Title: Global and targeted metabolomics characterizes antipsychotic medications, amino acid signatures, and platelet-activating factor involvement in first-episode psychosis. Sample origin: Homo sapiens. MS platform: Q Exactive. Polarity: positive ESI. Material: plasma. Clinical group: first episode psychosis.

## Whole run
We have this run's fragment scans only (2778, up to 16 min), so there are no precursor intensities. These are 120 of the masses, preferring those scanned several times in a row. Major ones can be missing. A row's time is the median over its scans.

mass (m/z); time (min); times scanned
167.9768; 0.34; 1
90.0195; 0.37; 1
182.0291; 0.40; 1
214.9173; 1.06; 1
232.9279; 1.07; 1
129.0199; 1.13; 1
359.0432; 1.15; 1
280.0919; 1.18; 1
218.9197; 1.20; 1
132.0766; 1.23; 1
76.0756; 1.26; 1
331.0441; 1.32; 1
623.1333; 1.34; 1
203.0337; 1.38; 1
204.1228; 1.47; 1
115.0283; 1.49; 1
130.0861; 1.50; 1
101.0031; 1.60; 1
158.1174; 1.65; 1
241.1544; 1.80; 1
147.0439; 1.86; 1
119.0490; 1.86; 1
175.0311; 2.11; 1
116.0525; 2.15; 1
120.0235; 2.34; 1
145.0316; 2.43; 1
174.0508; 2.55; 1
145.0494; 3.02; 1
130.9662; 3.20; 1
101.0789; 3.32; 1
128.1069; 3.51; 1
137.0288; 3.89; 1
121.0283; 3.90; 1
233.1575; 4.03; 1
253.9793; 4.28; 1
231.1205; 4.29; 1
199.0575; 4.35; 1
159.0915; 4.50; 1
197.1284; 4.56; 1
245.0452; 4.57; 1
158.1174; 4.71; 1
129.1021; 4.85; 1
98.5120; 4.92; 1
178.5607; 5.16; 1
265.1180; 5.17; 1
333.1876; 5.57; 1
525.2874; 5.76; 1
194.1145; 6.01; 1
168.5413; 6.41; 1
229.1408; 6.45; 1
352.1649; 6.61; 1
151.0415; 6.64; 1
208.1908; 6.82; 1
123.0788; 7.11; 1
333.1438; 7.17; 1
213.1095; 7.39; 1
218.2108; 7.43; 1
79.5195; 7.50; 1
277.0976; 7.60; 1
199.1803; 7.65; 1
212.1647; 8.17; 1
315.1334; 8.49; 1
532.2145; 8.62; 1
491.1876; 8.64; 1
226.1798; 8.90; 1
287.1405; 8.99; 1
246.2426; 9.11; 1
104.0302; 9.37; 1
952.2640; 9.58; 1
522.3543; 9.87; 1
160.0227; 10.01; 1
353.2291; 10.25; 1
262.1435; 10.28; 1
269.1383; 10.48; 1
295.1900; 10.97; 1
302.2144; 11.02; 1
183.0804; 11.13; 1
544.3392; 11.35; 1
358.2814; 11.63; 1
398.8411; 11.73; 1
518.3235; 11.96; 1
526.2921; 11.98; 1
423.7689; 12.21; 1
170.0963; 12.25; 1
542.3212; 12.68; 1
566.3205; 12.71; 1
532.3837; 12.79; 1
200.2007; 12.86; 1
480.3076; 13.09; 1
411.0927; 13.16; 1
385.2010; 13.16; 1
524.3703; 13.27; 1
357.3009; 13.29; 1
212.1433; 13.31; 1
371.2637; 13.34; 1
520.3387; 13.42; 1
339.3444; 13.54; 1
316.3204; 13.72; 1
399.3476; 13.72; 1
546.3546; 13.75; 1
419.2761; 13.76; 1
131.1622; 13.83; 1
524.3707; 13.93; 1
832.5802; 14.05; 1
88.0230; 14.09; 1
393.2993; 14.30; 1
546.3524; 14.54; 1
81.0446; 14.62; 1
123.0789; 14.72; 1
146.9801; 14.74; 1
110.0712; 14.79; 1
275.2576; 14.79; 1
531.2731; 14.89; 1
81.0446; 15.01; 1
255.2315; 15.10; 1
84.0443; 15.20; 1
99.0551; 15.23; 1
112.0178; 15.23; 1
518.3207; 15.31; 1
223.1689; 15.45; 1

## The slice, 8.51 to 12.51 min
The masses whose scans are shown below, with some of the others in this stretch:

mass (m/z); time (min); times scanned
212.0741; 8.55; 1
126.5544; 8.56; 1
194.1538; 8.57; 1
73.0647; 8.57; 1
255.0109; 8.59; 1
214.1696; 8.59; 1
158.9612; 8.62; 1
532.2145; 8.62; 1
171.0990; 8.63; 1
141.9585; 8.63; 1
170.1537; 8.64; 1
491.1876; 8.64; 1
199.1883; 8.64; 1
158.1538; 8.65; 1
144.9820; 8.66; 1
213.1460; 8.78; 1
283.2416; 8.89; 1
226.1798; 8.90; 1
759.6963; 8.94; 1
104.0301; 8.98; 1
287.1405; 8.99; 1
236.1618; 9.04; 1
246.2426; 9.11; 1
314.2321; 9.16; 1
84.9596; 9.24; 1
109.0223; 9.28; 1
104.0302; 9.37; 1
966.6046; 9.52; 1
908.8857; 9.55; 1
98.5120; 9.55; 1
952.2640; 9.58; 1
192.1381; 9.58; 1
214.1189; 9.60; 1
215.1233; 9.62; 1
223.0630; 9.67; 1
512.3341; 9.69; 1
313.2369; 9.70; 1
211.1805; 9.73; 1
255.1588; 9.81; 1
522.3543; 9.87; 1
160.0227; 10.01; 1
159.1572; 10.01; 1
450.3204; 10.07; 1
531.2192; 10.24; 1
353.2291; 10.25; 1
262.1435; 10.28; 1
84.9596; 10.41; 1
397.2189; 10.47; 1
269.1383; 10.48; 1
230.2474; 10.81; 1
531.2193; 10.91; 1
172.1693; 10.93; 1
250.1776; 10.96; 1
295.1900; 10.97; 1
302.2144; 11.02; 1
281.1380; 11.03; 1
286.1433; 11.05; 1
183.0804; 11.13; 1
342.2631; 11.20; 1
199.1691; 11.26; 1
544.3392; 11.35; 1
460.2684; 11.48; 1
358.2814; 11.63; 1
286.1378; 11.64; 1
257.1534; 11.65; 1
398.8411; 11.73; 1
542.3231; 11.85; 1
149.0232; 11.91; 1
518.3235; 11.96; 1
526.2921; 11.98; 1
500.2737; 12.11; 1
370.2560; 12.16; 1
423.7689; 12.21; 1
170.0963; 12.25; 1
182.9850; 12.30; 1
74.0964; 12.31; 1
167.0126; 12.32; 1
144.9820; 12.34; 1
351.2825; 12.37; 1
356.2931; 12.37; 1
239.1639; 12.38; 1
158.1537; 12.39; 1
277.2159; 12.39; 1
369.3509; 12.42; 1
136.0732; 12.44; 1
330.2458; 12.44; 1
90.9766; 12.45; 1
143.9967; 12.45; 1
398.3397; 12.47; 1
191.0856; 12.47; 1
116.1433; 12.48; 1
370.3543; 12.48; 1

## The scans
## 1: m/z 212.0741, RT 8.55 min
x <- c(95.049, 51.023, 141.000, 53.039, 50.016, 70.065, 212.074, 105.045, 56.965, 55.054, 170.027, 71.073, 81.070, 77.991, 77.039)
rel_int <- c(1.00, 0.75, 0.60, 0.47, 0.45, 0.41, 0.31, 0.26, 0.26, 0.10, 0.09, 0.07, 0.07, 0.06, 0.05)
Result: Ion formula probably C10H14NO2S+.
Assigned peaks:
- 50.016 C4H2+•
- 51.023 C4H3+
- 53.039 C4H5+
- 55.054 C4H7+
- 70.065 C4H8N+
- 77.039 C6H5+
- 81.070 C6H9+
- 95.049 C6H7O+
- 141.000 C6H5O2S+ (loss of C4H9N)
- 170.027 C7H8NO2S+ (loss of C3H6)
- 212.074 C10H14NO2S+ precursor
Possible structures for C10H13NO2S [M+H]+ (probability):
- 1-(benzenesulfonyl)pyrrolidine, O=S(=O)(c1ccccc1)N1CCCC1: 0.44
- not listed: 0.56

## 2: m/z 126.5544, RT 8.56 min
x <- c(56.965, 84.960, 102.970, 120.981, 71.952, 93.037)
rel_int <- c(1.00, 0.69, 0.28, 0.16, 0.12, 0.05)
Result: Likely inorganic or metal-containing ion.

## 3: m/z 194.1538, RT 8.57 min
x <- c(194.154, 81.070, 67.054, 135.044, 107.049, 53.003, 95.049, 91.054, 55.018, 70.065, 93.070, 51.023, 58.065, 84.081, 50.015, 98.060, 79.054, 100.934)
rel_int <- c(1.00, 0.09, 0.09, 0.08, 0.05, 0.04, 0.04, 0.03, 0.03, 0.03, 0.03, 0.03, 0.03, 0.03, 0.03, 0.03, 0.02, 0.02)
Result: Ion formula probably C12H20NO+.
Assigned peaks:
- 50.015 C4H2+•
- 51.023 C4H3+
- 53.003 C3HO+
- 55.018 C3H3O+
- 58.065 C3H8N+
- 67.054 C5H7+
- 70.065 C4H8N+
- 79.054 C6H7+
- 81.070 C6H9+
- 84.081 C5H10N+
- 91.054 C7H7+
- 93.070 C7H9+
- 95.049 C6H7O+ (loss of C6H13N)
- 98.060 C5H8NO+ (loss of C7H12)
- 107.049 C7H7O+ (loss of C5H13N)
- 194.154 C12H20NO+ precursor

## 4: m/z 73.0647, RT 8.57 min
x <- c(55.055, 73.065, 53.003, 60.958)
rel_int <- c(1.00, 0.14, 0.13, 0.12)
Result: Ion C4H9O+, likely [M+H]+ of C4H8O; structure open.
Assigned peaks:
- 55.055 C4H7+ (loss of H2O)
- 73.065 C4H9O+ precursor
Possible structures for C4H8O [M+H]+ (probability):
- Tetrahydrofuran, C1CCOC1: 0.34
- Butanone, CCC(C)=O: 0.08
- 2-methylpropanal, CC(C)C=O: 0.06
- Cyclobutanol, OC1CCC1: 0.03
- not listed: 0.49

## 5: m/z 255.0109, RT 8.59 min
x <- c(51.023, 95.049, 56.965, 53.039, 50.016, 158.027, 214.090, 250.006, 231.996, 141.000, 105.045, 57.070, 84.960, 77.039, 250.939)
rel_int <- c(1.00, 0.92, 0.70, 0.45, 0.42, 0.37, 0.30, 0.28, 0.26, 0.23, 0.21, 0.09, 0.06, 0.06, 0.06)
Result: Small ions: 53.039 C4H5+, 51.023 C4H3+. No formula scored well. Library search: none.

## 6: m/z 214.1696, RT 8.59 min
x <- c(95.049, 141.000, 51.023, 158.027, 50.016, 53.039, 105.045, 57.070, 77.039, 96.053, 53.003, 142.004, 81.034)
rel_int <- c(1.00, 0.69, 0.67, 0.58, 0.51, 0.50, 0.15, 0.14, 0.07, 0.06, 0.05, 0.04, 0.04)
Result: No formula scored well. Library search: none.

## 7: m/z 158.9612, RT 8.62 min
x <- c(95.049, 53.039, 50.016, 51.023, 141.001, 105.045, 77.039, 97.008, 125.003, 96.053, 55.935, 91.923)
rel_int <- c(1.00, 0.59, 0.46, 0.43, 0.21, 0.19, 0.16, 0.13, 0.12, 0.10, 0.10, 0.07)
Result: No formula scored well. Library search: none.

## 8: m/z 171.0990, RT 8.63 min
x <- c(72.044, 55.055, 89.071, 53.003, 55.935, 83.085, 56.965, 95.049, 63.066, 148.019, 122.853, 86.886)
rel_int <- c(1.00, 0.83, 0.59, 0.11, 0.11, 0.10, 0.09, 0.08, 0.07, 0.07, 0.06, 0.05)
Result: Small ions: 95.049 C6H7O+. No formula scored well. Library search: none.

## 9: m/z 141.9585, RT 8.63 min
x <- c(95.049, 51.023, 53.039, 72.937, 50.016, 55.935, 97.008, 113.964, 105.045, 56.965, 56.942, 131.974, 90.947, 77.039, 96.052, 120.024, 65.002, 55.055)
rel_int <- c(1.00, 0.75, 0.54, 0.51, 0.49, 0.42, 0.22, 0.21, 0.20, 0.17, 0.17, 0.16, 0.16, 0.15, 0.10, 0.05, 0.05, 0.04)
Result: Likely iron adduct ion: FeC3H4NO2+.

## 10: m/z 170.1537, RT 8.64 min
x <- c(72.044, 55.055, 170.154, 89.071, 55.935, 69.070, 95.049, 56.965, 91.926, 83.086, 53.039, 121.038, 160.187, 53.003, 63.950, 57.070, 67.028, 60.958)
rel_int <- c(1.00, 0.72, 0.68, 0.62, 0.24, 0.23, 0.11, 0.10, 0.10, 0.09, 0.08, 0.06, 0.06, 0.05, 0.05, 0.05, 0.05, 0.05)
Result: Ion C10H20NO+, likely [M+H]+ of C10H19NO; structure open.
Assigned peaks:
- 53.003 C3HO+
- 53.039 C4H5+
- 55.055 C4H7+
- 57.070 C4H9+
- 69.070 C5H9+
- 72.044 C3H6NO+ (loss of C7H14)
- 83.086 C6H11+ (loss of C4H9NO)
- 170.154 C10H20NO+ precursor

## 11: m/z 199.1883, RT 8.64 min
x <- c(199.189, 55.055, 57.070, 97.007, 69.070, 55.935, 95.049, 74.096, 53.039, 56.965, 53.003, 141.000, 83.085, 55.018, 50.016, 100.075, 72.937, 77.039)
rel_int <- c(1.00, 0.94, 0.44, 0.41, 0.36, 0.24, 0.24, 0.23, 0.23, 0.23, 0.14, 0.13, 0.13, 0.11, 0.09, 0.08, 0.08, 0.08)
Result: Ion C12H24NO+, likely [M+H]+ of C12H23NO; structure open. What was isolated is the M+1 isotope of that ion.

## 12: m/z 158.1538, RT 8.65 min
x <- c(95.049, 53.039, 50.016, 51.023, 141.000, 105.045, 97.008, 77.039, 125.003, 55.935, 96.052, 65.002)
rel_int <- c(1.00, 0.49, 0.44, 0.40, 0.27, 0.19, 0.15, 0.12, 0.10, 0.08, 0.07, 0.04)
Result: Ion formula probably C9H20NO+. This spectrum alone may not be enough to confirm it. Much of the strong signal is not assigned to this ion.

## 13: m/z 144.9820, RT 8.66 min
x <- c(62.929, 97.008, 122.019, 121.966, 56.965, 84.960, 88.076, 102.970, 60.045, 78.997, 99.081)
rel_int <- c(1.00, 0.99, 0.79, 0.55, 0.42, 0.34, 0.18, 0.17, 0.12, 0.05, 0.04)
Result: No formula scored well. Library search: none.

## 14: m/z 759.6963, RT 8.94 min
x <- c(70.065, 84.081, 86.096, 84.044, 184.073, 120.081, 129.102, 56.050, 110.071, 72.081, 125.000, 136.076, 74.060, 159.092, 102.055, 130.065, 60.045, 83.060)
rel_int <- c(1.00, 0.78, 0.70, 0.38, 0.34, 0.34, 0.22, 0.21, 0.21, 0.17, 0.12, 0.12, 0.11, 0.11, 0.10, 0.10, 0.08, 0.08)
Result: Small ions: 159.092 C10H11N2+, 136.076 C8H10NO+, 130.065 C9H8N+, 129.102 C6H13N2O+, 120.081 C8H10N+, 110.071 C5H8N3+, 102.055 C4H8NO2+, 86.096 C5H12N+, 84.081 C5H10N+, 84.044 C4H6NO+, 83.060 C4H7N2+, 74.060 C3H8NO+, 72.081 C4H10N+, 70.065 C4H8N+, 60.045 C2H6NO+, 56.050 C3H6N+. Often a marker: 120.081 (phenylalanine immonium), 110.071 (histidine immonium), 84.081 (lysine or pipecolate immonium); isomers are possible. Formula candidates: C48H91N2O4+, score 0.39. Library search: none.

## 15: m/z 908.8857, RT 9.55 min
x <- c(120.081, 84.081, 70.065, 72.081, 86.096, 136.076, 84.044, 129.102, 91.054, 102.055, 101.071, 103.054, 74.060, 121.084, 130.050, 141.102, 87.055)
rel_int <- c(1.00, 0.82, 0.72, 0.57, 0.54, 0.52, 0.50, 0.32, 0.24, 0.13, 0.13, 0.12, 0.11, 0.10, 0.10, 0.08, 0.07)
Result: Small ions: 136.076 C8H10NO+, 130.050 C5H8NO3+, 129.102 C6H13N2O+, 120.081 C8H10N+, 103.054 C8H7+, 102.055 C4H8NO2+, 101.071 C4H9N2O+, 91.054 C7H7+, 87.055 C3H7N2O+, 86.096 C5H12N+, 84.081 C5H10N+, 84.044 C4H6NO+, 74.060 C3H8NO+, 72.081 C4H10N+, 70.065 C4H8N+. Often a marker: 136.076 (tyrosine immonium), 120.081 (phenylalanine immonium), 91.054 (benzyl or tropylium); isomers are possible. No formula scored well. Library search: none.

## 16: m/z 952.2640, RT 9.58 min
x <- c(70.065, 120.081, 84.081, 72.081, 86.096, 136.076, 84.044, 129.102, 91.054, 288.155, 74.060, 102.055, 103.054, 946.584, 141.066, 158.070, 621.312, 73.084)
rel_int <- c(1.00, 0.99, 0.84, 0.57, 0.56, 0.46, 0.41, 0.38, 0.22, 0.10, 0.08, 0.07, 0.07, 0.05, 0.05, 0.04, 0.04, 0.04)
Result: Small ions: 136.076 C8H10NO+, 129.102 C6H13N2O+, 120.081 C8H10N+, 103.054 C8H7+, 102.055 C4H8NO2+, 91.054 C7H7+, 86.096 C5H12N+, 84.081 C5H10N+, 84.044 C4H6NO+, 74.060 C3H8NO+, 72.081 C4H10N+, 70.065 C4H8N+. Often a marker: 136.076 (tyrosine immonium), 120.081 (phenylalanine immonium), 91.054 (benzyl or tropylium); isomers are possible. No formula scored well. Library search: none.

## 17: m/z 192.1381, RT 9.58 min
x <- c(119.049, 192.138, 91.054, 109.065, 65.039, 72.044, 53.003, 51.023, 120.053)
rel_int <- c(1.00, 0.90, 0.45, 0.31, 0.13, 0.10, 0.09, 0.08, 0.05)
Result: Likely DEET, CCN(CC)C(=O)c1cccc(C)c1 (C12H17NO, [M+H]+). Likely class: Benzene and substituted derivatives.
Assigned peaks:
- 51.023 C4H3+
- 53.003 C3HO+
- 65.039 C5H5+
- 72.044 C3H6NO+
- 91.054 C7H7+ (piece *c1cccc(C)c1)
- 109.065 C7H9O+ (loss of C5H9N)
- 119.049 C8H7O+ (piece *C(=O)c1cccc(C)c1)
- 192.138 C12H18NO+ precursor
Possible structures for C12H17NO [M+H]+ (probability):
- DEET, CCN(CC)C(=O)c1cccc(C)c1: 0.87
- not listed: 0.13

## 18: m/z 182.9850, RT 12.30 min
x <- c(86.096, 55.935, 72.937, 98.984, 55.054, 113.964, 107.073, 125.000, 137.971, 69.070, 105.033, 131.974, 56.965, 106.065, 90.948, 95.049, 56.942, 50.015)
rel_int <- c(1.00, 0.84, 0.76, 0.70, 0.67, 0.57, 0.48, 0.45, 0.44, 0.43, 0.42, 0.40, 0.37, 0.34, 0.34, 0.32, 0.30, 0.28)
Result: Likely inorganic or metal-containing ion. This scan alone may not settle the call.

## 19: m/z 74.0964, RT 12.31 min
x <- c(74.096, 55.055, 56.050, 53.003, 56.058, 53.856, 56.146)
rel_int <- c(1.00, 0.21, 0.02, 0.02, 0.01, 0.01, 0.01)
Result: Ion formula probably C4H12N+.

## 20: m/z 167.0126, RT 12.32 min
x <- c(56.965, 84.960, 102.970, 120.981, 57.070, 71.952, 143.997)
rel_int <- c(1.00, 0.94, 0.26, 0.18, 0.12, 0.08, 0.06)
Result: Likely inorganic or metal-containing ion.

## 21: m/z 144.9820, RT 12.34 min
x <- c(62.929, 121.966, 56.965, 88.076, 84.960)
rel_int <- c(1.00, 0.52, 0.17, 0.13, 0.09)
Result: Likely inorganic or metal-containing ion.

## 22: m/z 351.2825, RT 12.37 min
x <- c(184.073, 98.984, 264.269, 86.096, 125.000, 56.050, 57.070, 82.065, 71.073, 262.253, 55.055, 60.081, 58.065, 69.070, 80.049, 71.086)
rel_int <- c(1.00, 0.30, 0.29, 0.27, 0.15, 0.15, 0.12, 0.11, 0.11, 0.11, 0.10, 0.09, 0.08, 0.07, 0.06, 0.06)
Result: Small ions: 86.096 C5H12N+, 82.065 C5H8N+, 80.049 C5H6N+, 71.086 C5H11+, 69.070 C5H9+, 60.081 C3H10N+, 58.065 C3H8N+, 57.070 C4H9+, 56.050 C3H6N+, 55.055 C4H7+. No formula scored well. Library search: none.

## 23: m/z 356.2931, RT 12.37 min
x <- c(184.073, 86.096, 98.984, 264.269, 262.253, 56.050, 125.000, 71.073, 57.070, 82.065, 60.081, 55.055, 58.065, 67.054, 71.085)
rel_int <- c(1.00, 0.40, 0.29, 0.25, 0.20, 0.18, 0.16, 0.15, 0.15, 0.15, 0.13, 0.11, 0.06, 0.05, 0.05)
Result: Small ions: 86.096 C5H12N+, 82.065 C5H8N+, 71.085 C5H11+, 67.054 C5H7+, 60.081 C3H10N+, 58.065 C3H8N+, 57.070 C4H9+, 56.050 C3H6N+, 55.055 C4H7+. No formula scored well. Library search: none.

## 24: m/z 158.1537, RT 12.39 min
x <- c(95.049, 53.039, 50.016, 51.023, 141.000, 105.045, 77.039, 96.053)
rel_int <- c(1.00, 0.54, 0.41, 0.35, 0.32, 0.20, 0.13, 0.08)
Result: No formula scored well. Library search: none.

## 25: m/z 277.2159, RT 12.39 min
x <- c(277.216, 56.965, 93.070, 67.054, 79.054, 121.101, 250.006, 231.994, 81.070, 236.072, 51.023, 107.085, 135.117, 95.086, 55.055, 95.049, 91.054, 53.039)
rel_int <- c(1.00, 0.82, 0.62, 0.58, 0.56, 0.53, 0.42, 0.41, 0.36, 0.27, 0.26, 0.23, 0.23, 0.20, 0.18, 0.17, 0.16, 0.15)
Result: Ion formula C18H29O2+; adduct and structure open.
Assigned peaks:
- 51.023 C4H3+
- 53.039 C4H5+
- 55.055 C4H7+
- 67.054 C5H7+
- 79.054 C6H7+
- 81.070 C6H9+
- 91.054 C7H7+
- 93.070 C7H9+
- 95.049 C6H7O+
- 95.086 C7H11+
- 107.085 C8H11+
- 121.101 C9H13+
- 135.117 C10H15+
- 277.216 C18H29O2+ precursor

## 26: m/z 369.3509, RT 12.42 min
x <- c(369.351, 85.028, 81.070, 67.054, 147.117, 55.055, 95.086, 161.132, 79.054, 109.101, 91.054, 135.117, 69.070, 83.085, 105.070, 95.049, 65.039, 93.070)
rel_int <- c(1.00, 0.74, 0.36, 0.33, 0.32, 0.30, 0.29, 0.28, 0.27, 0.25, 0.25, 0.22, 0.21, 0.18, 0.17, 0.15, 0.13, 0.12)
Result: Ion formula C27H45+; adduct and structure open. Likely class: Steroids and steroid derivatives.
Assigned peaks:
- 55.055 C4H7+
- 65.039 C5H5+
- 67.054 C5H7+
- 69.070 C5H9+
- 79.054 C6H7+
- 81.070 C6H9+
- 83.085 C6H11+
- 91.054 C7H7+
- 93.070 C7H9+
- 95.086 C7H11+
- 105.070 C8H9+
- 109.101 C8H13+
- 135.117 C10H15+
- 147.117 C11H15+
- 161.132 C12H17+
- 369.351 C27H45+ precursor
Possible structures (probability):
- Cholestan-3-One, CC(C)CCCC(C)C1CCC2C3CCC4CC(=O)CCC4(C)C3CCC12C as [M+H-H2O]+: 0.18
- 5-beta-cholestan-3-beta,6-beta-diol, CC(C)CCCC(C)C1CCC2C3CC(O)C4CC(O)CCC4(C)C3CCC12C as [M+H-2H2O]+: 0.07
- 5beta-cholestane-3alpha,7alpha-diol, CC(C)CCCC(C)C1CCC2C3C(O)CC4CC(O)CCC4(C)C3CCC12C as [M+H-2H2O]+: 0.06
- 5alpha-Hydroxycholesterol, CC(C)CCCC(C)C1CCC2C3CCC4(O)CC(O)CCC4(C)C3CCC12C as [M+H-2H2O]+: 0.06
- CC(C)CCCC(C)C1CCC2C3CCC4CC(O)CC(O)C4(C)C3CCC12C as [M+H-2H2O]+: 0.05
- not listed: 0.58

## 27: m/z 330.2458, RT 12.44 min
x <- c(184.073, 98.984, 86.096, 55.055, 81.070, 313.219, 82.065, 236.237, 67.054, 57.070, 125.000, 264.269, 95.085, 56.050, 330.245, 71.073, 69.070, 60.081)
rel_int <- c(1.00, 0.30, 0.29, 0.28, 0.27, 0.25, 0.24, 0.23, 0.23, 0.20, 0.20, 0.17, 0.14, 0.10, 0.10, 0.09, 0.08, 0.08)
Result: Precursor loses NH3 to 313.219. Small ions: 95.085 C7H11+, 86.096 C5H12N+, 82.065 C5H8N+, 81.070 C6H9+, 69.070 C5H9+, 67.054 C5H7+, 60.081 C3H10N+, 57.070 C4H9+, 56.050 C3H6N+, 55.055 C4H7+. No formula scored well. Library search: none.

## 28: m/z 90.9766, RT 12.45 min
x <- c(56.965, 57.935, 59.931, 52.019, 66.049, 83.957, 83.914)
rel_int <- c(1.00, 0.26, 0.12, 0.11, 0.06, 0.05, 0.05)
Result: Likely salt cluster ion.

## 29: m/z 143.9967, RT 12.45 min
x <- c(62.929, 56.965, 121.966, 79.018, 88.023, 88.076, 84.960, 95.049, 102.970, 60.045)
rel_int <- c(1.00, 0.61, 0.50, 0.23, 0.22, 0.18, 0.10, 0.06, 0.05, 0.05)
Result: Likely inorganic or metal-containing ion.

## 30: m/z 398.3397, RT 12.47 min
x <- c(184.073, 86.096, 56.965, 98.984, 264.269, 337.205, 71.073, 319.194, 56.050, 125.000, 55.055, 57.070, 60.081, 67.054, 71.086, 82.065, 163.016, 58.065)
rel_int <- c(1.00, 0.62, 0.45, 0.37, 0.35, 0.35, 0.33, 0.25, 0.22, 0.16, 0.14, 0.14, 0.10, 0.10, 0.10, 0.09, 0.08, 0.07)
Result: Small ions: 86.096 C5H12N+, 82.065 C5H8N+, 71.086 C5H11+, 67.054 C5H7+, 60.081 C3H10N+, 58.065 C3H8N+, 57.070 C4H9+, 56.050 C3H6N+, 55.055 C4H7+. No formula scored well. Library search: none.

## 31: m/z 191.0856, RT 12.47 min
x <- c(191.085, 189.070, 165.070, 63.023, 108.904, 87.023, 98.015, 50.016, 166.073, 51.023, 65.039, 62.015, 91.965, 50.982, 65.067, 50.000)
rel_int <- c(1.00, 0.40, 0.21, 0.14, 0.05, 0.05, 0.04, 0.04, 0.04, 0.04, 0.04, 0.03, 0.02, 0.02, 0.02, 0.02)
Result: Ion formula probably C15H11+.
Assigned peaks:
- 50.016 C4H2+•
- 51.023 C4H3+
- 63.023 C5H3+
- 65.039 C5H5+
- 165.070 C13H9+ (loss of C2H2)
- 191.085 C15H11+ precursor

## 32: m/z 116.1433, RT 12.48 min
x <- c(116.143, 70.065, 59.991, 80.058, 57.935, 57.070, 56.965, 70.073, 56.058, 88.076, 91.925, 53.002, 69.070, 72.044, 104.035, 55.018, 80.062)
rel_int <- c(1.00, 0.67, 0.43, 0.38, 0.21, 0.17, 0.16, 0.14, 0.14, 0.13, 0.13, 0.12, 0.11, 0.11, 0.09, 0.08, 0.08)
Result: Ion formula probably C7H18N+. This scan alone may not settle the call.

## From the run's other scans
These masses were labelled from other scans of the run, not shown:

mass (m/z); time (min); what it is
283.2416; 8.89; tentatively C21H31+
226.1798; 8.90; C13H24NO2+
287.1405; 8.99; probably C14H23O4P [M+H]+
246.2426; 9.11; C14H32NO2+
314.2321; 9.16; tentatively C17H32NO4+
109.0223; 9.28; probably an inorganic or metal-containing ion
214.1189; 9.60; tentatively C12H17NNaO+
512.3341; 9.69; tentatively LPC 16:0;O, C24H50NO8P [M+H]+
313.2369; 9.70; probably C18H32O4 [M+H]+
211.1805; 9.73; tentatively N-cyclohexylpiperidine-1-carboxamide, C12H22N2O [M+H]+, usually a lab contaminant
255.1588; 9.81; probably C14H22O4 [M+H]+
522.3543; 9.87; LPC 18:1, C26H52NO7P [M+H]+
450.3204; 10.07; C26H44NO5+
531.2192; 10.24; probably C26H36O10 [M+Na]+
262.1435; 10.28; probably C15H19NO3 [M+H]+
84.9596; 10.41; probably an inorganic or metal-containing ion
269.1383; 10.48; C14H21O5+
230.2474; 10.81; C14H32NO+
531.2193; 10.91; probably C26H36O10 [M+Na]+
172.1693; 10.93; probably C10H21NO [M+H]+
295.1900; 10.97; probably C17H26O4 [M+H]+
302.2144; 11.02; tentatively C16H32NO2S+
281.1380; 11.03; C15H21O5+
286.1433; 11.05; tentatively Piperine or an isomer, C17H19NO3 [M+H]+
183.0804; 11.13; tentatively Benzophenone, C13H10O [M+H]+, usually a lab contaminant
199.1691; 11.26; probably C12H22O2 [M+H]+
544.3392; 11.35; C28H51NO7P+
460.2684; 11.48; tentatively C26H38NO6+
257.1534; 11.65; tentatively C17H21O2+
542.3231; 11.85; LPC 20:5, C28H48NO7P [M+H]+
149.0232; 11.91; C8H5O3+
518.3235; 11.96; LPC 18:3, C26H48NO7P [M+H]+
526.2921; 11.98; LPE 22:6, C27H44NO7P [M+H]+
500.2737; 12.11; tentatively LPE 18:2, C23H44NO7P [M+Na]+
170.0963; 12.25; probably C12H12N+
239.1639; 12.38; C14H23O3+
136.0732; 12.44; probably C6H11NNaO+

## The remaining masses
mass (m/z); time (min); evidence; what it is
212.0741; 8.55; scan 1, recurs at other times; tentatively C10H14NO2S+ (perhaps background, or a peak's tail)
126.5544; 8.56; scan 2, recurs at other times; probably an inorganic or metal-containing ion (perhaps background, or a peak's tail)
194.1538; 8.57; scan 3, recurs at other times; tentatively C12H20NO+ (perhaps background, or a peak's tail)
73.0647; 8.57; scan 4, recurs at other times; probably C4H8O [M+H]+ (perhaps background, or a peak's tail)
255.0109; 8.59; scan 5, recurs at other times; no label (perhaps background, or a peak's tail)
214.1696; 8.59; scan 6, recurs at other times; no label (perhaps background, or a peak's tail)
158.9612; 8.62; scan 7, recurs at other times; no label (perhaps background, or a peak's tail)
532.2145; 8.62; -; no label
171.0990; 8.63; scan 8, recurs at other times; no label (perhaps background, or a peak's tail)
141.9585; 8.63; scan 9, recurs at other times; probably an iron adduct ion (perhaps background, or a peak's tail)
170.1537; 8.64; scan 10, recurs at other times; probably C10H19NO [M+H]+ (perhaps background, or a peak's tail)
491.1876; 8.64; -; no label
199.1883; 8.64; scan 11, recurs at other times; perhaps an isotope peak of C12H24NO+ (perhaps background, or a peak's tail)
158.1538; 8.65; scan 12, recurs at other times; tentatively C9H20NO+ (the spectrum may be mixed) (perhaps background, or a peak's tail)
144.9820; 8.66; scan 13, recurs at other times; no label (perhaps background, or a peak's tail)
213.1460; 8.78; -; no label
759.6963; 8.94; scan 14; no label
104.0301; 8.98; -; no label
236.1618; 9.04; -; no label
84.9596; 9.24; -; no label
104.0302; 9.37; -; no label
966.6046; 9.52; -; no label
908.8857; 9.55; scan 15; no label
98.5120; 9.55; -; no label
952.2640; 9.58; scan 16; no label
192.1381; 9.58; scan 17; likely DEET, C12H17NO [M+H]+
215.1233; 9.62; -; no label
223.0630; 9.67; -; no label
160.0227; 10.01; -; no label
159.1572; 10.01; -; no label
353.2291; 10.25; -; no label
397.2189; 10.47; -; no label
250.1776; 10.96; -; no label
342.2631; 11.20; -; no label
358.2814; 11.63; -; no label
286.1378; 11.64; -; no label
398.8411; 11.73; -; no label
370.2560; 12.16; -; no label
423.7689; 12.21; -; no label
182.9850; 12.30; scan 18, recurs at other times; probably an inorganic or metal-containing ion (perhaps background, or a peak's tail)
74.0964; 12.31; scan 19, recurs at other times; tentatively C4H12N+ (perhaps background, or a peak's tail)
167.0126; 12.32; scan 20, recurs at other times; probably an inorganic or metal-containing ion (perhaps background, or a peak's tail)
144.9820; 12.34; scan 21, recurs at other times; probably an inorganic or metal-containing ion (perhaps background, or a peak's tail)
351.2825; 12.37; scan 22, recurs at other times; no label (perhaps background, or a peak's tail)
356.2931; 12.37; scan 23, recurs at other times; no label (perhaps background, or a peak's tail)
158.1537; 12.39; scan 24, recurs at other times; no label (perhaps background, or a peak's tail)
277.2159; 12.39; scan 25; C18H29O2+
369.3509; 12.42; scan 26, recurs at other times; C27H45+ (perhaps background, or a peak's tail)
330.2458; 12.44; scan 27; no label
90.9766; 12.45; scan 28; probably a salt cluster ion
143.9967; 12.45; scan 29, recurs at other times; probably an inorganic or metal-containing ion (perhaps background, or a peak's tail)
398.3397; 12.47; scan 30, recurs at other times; no label (perhaps background, or a peak's tail)
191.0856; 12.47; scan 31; tentatively C15H11+
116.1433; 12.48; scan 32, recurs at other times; tentatively C7H18N+ (perhaps background, or a peak's tail)
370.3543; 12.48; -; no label